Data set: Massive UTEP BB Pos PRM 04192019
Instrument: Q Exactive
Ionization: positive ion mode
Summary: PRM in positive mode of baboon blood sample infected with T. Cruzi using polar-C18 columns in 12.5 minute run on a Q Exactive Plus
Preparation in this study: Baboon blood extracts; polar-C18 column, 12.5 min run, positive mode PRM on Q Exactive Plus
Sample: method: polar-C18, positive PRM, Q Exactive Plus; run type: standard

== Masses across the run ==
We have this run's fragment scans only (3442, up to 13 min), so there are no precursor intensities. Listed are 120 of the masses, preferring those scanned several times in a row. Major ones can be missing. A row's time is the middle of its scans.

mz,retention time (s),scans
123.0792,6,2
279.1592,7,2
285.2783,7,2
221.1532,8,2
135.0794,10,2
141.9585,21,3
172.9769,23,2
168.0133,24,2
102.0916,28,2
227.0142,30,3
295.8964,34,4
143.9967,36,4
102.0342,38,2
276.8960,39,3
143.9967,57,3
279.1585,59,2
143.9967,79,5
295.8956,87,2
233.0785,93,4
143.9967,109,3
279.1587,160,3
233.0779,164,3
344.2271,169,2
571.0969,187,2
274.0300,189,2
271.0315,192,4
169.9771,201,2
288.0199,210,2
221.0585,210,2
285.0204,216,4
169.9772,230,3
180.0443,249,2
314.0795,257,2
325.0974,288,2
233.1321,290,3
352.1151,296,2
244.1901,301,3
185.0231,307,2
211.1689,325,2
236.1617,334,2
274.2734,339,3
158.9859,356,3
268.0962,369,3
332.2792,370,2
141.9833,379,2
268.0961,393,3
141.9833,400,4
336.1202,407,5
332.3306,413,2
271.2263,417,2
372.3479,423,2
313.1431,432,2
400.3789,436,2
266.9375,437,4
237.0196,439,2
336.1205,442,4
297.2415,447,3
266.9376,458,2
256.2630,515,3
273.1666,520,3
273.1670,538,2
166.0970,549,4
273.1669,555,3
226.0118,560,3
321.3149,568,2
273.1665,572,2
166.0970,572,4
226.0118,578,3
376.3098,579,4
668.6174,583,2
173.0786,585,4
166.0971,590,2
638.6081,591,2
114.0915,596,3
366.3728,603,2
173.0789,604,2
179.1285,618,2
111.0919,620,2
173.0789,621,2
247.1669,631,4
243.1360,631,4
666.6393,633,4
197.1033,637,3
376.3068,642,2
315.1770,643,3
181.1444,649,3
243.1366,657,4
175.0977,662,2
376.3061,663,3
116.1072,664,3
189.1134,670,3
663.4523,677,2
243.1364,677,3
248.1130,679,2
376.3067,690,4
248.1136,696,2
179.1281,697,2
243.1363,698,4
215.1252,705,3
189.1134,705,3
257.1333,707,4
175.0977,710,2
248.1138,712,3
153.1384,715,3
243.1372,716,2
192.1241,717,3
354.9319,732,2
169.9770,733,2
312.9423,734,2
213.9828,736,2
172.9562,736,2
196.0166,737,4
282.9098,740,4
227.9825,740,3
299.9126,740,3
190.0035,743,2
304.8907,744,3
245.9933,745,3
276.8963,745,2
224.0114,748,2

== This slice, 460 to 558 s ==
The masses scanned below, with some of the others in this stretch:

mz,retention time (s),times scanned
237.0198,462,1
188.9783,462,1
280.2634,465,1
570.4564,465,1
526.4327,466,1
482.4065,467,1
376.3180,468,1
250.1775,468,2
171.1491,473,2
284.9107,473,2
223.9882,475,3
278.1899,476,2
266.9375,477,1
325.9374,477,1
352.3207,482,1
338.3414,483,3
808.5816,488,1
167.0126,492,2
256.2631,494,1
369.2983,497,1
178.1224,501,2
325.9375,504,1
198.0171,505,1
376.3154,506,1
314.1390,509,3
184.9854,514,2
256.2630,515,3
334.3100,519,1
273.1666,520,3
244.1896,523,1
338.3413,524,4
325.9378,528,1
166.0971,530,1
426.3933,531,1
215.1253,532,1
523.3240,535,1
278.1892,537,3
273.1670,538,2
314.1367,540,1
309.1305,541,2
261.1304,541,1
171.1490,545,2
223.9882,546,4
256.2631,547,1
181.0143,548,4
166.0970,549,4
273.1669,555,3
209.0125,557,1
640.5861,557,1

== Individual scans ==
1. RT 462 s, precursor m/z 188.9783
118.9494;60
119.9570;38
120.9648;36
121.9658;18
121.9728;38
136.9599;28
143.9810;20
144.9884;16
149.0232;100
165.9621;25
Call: Reads as inorganic or metal-containing ion. Estimated probability 0.80.

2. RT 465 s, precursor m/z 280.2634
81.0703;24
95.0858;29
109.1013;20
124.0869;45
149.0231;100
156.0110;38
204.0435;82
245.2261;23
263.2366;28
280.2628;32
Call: Fragment formulas: 263.2366 C18H31O+, 95.0858 C7H11+, 81.0703 C6H9+. Tentative composition C18H34NO+.

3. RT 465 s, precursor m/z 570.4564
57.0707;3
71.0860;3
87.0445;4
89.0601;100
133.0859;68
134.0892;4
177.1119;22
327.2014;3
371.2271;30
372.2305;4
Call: Assigned product ions: 371.2271 C16H35O9+, 177.1119 C8H17O4+, 133.0859 C6H13O3+, 89.0601 C4H9O2+. Ion C29H64NO9+, likely [M+NH4]+ of C29H60O9; structure open. Estimated probability 0.96. Class: Organooxygen compounds.
Ranked candidates for C29H60O9 [M+NH4]+: 0.26 CCCCCCCCCCCC(C)OCCOCCOCCOCCOCCOCCOCCOCCO; 0.14 CCCCCCCCCCCCCOCCOCCOCCOCCOCCOCCOCCOCCO; 0.04 CCCCCCCCCCC(CC)OCCOCCOCCOCCOCCOCCOCCOCCO (in silico); 0.03 CCCCCCC(CCCCCC)OCCOCCOCCOCCOCCOCCOCCOCCO (in silico); 0.53 other

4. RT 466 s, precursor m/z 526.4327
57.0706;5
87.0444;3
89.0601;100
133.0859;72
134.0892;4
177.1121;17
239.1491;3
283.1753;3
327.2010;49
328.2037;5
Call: Fragments: 327.2010 C14H31O8+, 57.0706 C4H9+. Ion C27H60NO8+, likely [M+NH4]+ of C27H56O8; structure open. Estimated probability 0.99. Class: Organooxygen compounds.
Ranked candidates for C27H56O8 [M+NH4]+: 0.19 CCCCCCCCCCCCCOCCOCCOCCOCCOCCOCCOCCO; 0.10 CCCCCCCCCCCC(C)OCCOCCOCCOCCOCCOCCOCCO (in silico); 0.71 other

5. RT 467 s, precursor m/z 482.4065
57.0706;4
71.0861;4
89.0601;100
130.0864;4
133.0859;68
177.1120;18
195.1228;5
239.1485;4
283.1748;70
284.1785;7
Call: Ion C25H56NO7+, likely [M+NH4]+ of C25H52O7; structure open. Estimated probability 0.88. Class: Organooxygen compounds.
Ranked candidates for C25H52O7 [M+NH4]+: 0.27 CCCCCCCCCCCCCOCCOCCOCCOCCOCCOCCO; 0.08 CCCCCCCCCCCC(C)OCCOCCOCCOCCOCCOCCO (in silico); 0.65 other

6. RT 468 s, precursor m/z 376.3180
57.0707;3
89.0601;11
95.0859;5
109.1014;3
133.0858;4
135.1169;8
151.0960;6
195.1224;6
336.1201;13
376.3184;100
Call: By mass alone: 135.1169 C10H15+, 109.1014 C8H13+, 95.0859 C7H11+, 89.0601 C4H9O2+, 57.0707 C4H9+. Commonly read as 89.0601 (polyethylene glycol unit), though other structures fit.

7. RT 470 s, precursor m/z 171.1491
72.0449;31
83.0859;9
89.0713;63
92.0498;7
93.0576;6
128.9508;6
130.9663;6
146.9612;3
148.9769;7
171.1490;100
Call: Fragments: 89.0713 C3H9N2O+, 72.0449 C3H6NO+. [M+H]+ of C9H18N2O; best candidate, uncertain: 3-Cyclohexyl-1,1-dimethylurea, CN(C)C(=O)NC1CCCCC1. Estimated probability 0.53.
Ranked candidates for C9H18N2O [M+H]+: 0.53 3-Cyclohexyl-1,1-dimethylurea, CN(C)C(=O)NC1CCCCC1; 0.47 other

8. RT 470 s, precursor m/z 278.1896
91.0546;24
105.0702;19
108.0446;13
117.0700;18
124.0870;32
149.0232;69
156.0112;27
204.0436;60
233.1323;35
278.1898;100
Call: Fragment formulas: 233.1323 C18H17+, 91.0546 C7H7+. The ion is C20H24N+. Much of the strong signal is not assigned to this ion.

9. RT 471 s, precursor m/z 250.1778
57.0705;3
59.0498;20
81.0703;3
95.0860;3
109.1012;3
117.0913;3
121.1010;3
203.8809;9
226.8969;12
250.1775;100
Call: The ion is C13H25NNaO2+. Another ion of the same compound would help confirm this. Estimated probability 0.97.

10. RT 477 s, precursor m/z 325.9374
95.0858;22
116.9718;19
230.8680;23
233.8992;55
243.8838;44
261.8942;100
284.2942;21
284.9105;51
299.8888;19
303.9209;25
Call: Reads as inorganic or metal-containing ion. Estimated probability 0.80.

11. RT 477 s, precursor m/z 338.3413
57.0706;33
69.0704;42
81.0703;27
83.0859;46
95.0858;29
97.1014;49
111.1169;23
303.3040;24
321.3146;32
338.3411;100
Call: Assigned product ions: 97.1014 C7H13+, 83.0859 C6H11+, 69.0704 C5H9+, 57.0706 C4H9+. FA 22:1 amide, C22H43NO, [M+H]+ (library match). (fatty acid amide)

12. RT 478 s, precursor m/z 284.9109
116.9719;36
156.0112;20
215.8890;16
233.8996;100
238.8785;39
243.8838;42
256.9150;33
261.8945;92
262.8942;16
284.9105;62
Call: Reads as inorganic or metal-containing ion. Estimated probability 0.80.

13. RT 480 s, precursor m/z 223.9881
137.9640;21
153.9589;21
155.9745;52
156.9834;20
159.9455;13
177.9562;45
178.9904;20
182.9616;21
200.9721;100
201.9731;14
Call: Reads as inorganic or metal-containing ion. Estimated probability 0.80.

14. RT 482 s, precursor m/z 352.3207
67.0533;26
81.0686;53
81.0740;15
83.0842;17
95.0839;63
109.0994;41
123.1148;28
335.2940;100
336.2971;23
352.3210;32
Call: The ion is C22H42NO2+. A better scan would help confirm this.

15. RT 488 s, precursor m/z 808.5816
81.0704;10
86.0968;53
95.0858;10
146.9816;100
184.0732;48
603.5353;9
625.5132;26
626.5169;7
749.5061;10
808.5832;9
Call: Tentative composition C44H84NNaO8P+. Estimated probability 0.77. Class: Glycerophospholipids.

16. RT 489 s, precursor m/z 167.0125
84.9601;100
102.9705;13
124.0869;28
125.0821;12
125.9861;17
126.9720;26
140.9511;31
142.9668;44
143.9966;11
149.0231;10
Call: Reads as inorganic or metal-containing ion. Estimated probability 0.80.

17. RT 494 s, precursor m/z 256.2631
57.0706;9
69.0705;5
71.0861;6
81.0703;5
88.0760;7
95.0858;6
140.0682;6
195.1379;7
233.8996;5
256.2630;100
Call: Fragment formulas: 95.0858 C7H11+, 88.0760 C4H10NO+, 57.0706 C4H9+. The ion is C16H34NO+. Estimated probability 1.00.

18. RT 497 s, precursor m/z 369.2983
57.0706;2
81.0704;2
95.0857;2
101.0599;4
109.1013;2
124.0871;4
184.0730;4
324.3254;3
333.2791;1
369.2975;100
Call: Mass differences fit 2 H2O to 333.2791. By mass alone: 124.0871 C6H10N3+, 101.0599 C5H9O2+, 95.0857 C7H11+, 81.0704 C6H9+, 57.0706 C4H9+.

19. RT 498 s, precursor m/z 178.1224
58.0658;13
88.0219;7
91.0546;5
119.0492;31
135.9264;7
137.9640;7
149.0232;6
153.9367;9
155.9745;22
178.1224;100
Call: Fragment formulas: 119.0492 C8H7O+, 58.0658 C3H8N+. Ion C11H16NO+, likely [M]+ of C11H16NO; structure open.

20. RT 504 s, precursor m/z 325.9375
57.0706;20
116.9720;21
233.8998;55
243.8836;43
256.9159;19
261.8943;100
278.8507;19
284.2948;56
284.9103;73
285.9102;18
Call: Reads as inorganic or metal-containing ion. Estimated probability 0.80.

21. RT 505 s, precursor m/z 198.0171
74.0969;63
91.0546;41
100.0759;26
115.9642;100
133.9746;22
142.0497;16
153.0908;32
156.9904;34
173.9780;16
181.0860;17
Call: Unknown.

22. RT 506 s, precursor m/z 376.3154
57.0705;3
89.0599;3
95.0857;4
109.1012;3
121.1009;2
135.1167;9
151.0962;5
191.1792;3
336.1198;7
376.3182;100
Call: By mass alone: 135.1167 C10H15+, 109.1012 C8H13+, 95.0857 C7H11+, 89.0599 C4H9O2+, 57.0705 C4H9+. Commonly read as 89.0599 (polyethylene glycol unit), though other structures fit.

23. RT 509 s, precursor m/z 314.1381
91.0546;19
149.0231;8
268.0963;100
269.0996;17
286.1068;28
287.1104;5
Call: Fragment formulas: 286.1068 C16H16NO4+, 268.0963 C16H14NO3+, 91.0546 C7H7+. The ion is C18H20NO4+. Estimated probability 1.00. Class: Coumarins and derivatives.

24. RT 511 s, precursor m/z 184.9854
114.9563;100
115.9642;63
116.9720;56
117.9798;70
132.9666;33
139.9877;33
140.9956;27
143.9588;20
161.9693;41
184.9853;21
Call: Reads as inorganic or metal-containing ion. Estimated probability 0.80.

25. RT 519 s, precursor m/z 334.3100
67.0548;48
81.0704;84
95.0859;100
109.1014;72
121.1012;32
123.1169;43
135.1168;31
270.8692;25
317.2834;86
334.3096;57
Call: Assigned ions: 317.2834 C22H37O+, 109.1014 C8H13+, 95.0859 C7H11+, 81.0704 C6H9+. The ion is C22H40NO+. Estimated probability 1.00.

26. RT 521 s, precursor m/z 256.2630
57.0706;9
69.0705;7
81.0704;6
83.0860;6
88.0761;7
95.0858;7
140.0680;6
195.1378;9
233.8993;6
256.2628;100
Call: Assigned ions: 88.0761 C4H10NO+, 57.0706 C4H9+. The ion is C16H34NO+. Estimated probability 1.00.

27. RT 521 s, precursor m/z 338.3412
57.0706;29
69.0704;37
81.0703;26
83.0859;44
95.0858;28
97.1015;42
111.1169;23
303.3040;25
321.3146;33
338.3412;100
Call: Assigned product ions: 97.1015 C7H13+, 83.0859 C6H11+. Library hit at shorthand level: FA 22:1 amide | C22H43NO | [M+H]+. Double-bond position and branching are not determined. Compound class: fatty acid amide.

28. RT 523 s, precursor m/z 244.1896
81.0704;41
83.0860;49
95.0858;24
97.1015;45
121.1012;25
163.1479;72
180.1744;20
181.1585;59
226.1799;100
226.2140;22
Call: Assigned ions: 226.1799 C13H24NO2+, 181.1585 C12H21O+, 163.1479 C12H19+. The ion is C13H26NO3+. Estimated probability 1.00. Class: Fatty Acyls.

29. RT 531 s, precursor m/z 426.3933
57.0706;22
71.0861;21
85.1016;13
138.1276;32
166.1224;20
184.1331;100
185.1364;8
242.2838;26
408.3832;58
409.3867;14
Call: Ion C26H52NO3+, likely [M+H]+ of C26H51NO3; structure open. Estimated probability 0.88. Class: Fatty Acyls.
Ranked candidates for C26H51NO3 [M+H]+: 0.20 CCCCCCCCCCCCCCCCNC(=O)CCCCCCCCC(=O)O (in silico); 0.80 other

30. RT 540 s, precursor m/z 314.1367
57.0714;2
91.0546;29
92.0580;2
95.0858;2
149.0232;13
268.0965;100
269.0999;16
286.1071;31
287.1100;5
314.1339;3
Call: Fragment formulas: 286.1071 C16H16NO4+, 268.0965 C16H14NO3+, 91.0546 C7H7+. Likely Coumarin 314, CCOC(=O)c1cc2cc3c4c(c2oc1=O)CCCN4CCC3 (C18H19NO4, [M+H]+). Estimated probability 0.88. Class: Coumarins and derivatives.
Ranked candidates for C18H19NO4 [M+H]+: 0.88 Coumarin 314, CCOC(=O)c1cc2cc3c4c(c2oc1=O)CCCN4CCC3; 0.12 other

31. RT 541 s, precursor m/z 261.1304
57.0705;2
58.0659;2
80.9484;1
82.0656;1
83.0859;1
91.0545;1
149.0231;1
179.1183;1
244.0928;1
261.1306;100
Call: By mass alone: 91.0545 C7H7+, 83.0859 C6H11+, 58.0659 C3H8N+, 57.0705 C4H9+. Commonly read as 91.0545 (benzyl or tropylium), though other structures fit.

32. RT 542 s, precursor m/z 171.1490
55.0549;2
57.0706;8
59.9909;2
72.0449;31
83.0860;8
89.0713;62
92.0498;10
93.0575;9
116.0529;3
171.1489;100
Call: [M+H]+ of C9H18N2O; best candidate, uncertain: 3-Cyclohexyl-1,1-dimethylurea, CN(C)C(=O)NC1CCCCC1. Estimated probability 0.53.
Ranked candidates for C9H18N2O [M+H]+: 0.53 3-Cyclohexyl-1,1-dimethylurea, CN(C)C(=O)NC1CCCCC1; 0.47 other

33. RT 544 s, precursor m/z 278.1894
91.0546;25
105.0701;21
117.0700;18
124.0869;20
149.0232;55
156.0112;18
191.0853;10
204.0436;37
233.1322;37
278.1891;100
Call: Assigned ions: 233.1322 C18H17+, 117.0700 C9H9+, 105.0701 C8H9+, 91.0546 C7H7+. The ion is C20H24N+.

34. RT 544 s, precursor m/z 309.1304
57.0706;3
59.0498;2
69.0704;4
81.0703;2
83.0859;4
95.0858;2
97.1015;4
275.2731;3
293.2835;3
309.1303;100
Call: Tentative composition C11H21N2O8+. This spectrum alone may not be enough to confirm it. Estimated probability 0.62.
Ranked candidates for C11H20N2O8 [M+H]+: 0.26 NC(=O)CCC(NCC(=O)C(O)C(O)C(O)CO)C(=O)O; 0.74 other

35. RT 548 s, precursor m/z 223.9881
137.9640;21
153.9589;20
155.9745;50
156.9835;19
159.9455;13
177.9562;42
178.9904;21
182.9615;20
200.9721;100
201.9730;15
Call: Reads as inorganic or metal-containing ion. Estimated probability 0.80.

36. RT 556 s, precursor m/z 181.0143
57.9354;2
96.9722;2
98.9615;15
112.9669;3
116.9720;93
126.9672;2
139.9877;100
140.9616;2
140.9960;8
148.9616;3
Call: Reads as inorganic or metal-containing ion. Estimated probability 0.80.

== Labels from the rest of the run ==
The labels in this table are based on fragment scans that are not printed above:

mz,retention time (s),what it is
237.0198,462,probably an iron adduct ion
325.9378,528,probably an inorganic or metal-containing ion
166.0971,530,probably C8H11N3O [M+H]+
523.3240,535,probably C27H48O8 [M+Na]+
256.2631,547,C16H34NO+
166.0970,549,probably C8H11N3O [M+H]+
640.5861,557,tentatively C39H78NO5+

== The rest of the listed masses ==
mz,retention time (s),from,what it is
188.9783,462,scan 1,probably an inorganic or metal-containing ion
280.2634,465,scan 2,tentatively C18H34NO+
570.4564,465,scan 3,probably C29H60O9 [M+NH4]+
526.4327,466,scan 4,probably C27H56O8 [M+NH4]+
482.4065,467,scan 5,probably C25H52O7 [M+NH4]+
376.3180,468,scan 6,no label
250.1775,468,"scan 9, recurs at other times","probably C13H25NNaO2+ (perhaps background, or a peak's tail)"
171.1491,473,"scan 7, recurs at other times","tentatively 3-Cyclohexyl-1,1-dimethylurea, C9H18N2O [M+H]+ (perhaps background, or a peak's tail)"
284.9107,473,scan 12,probably an inorganic or metal-containing ion
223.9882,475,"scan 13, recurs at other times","probably an inorganic or metal-containing ion (perhaps background, or a peak's tail)"
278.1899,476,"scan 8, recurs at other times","probably C20H24N+ (the spectrum may be mixed) (perhaps background, or a peak's tail)"
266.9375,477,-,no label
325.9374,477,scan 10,probably an inorganic or metal-containing ion
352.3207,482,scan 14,probably C22H42NO2+
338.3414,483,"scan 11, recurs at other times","putatively FA 22:1 amide, C22H43NO [M+H]+, usually a lab contaminant (perhaps background, or a peak's tail)"
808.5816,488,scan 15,tentatively C44H84NNaO8P+
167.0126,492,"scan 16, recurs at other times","probably an inorganic or metal-containing ion (perhaps background, or a peak's tail)"
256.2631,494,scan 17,C16H34NO+
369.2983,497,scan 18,no label
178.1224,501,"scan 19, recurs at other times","probably C11H16NO [M]+ (perhaps background, or a peak's tail)"
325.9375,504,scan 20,probably an inorganic or metal-containing ion
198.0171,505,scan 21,no label
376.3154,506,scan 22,no label
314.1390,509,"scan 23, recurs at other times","C18H20NO4+ (perhaps background, or a peak's tail)"
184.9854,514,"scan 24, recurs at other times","probably an inorganic or metal-containing ion (perhaps background, or a peak's tail)"
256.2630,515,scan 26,C16H34NO+
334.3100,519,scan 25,C22H40NO+
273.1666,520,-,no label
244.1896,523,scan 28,C13H26NO3+
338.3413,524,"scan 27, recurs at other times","putatively FA 22:1 amide, C22H43NO [M+H]+, usually a lab contaminant (perhaps background, or a peak's tail)"
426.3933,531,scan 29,probably C26H51NO3 [M+H]+
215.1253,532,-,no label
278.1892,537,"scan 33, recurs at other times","probably C20H24N+ (perhaps background, or a peak's tail)"
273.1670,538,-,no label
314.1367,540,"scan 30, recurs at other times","likely Coumarin 314, C18H19NO4 [M+H]+, usually a lab contaminant (perhaps background, or a peak's tail)"
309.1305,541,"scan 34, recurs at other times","tentatively C11H21N2O8+ (perhaps background, or a peak's tail)"
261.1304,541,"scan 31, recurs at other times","no label (perhaps background, or a peak's tail)"
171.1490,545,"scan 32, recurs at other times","tentatively 3-Cyclohexyl-1,1-dimethylurea, C9H18N2O [M+H]+ (perhaps background, or a peak's tail)"
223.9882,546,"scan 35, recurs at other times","probably an inorganic or metal-containing ion (perhaps background, or a peak's tail)"
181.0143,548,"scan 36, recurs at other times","probably an inorganic or metal-containing ion (perhaps background, or a peak's tail)"
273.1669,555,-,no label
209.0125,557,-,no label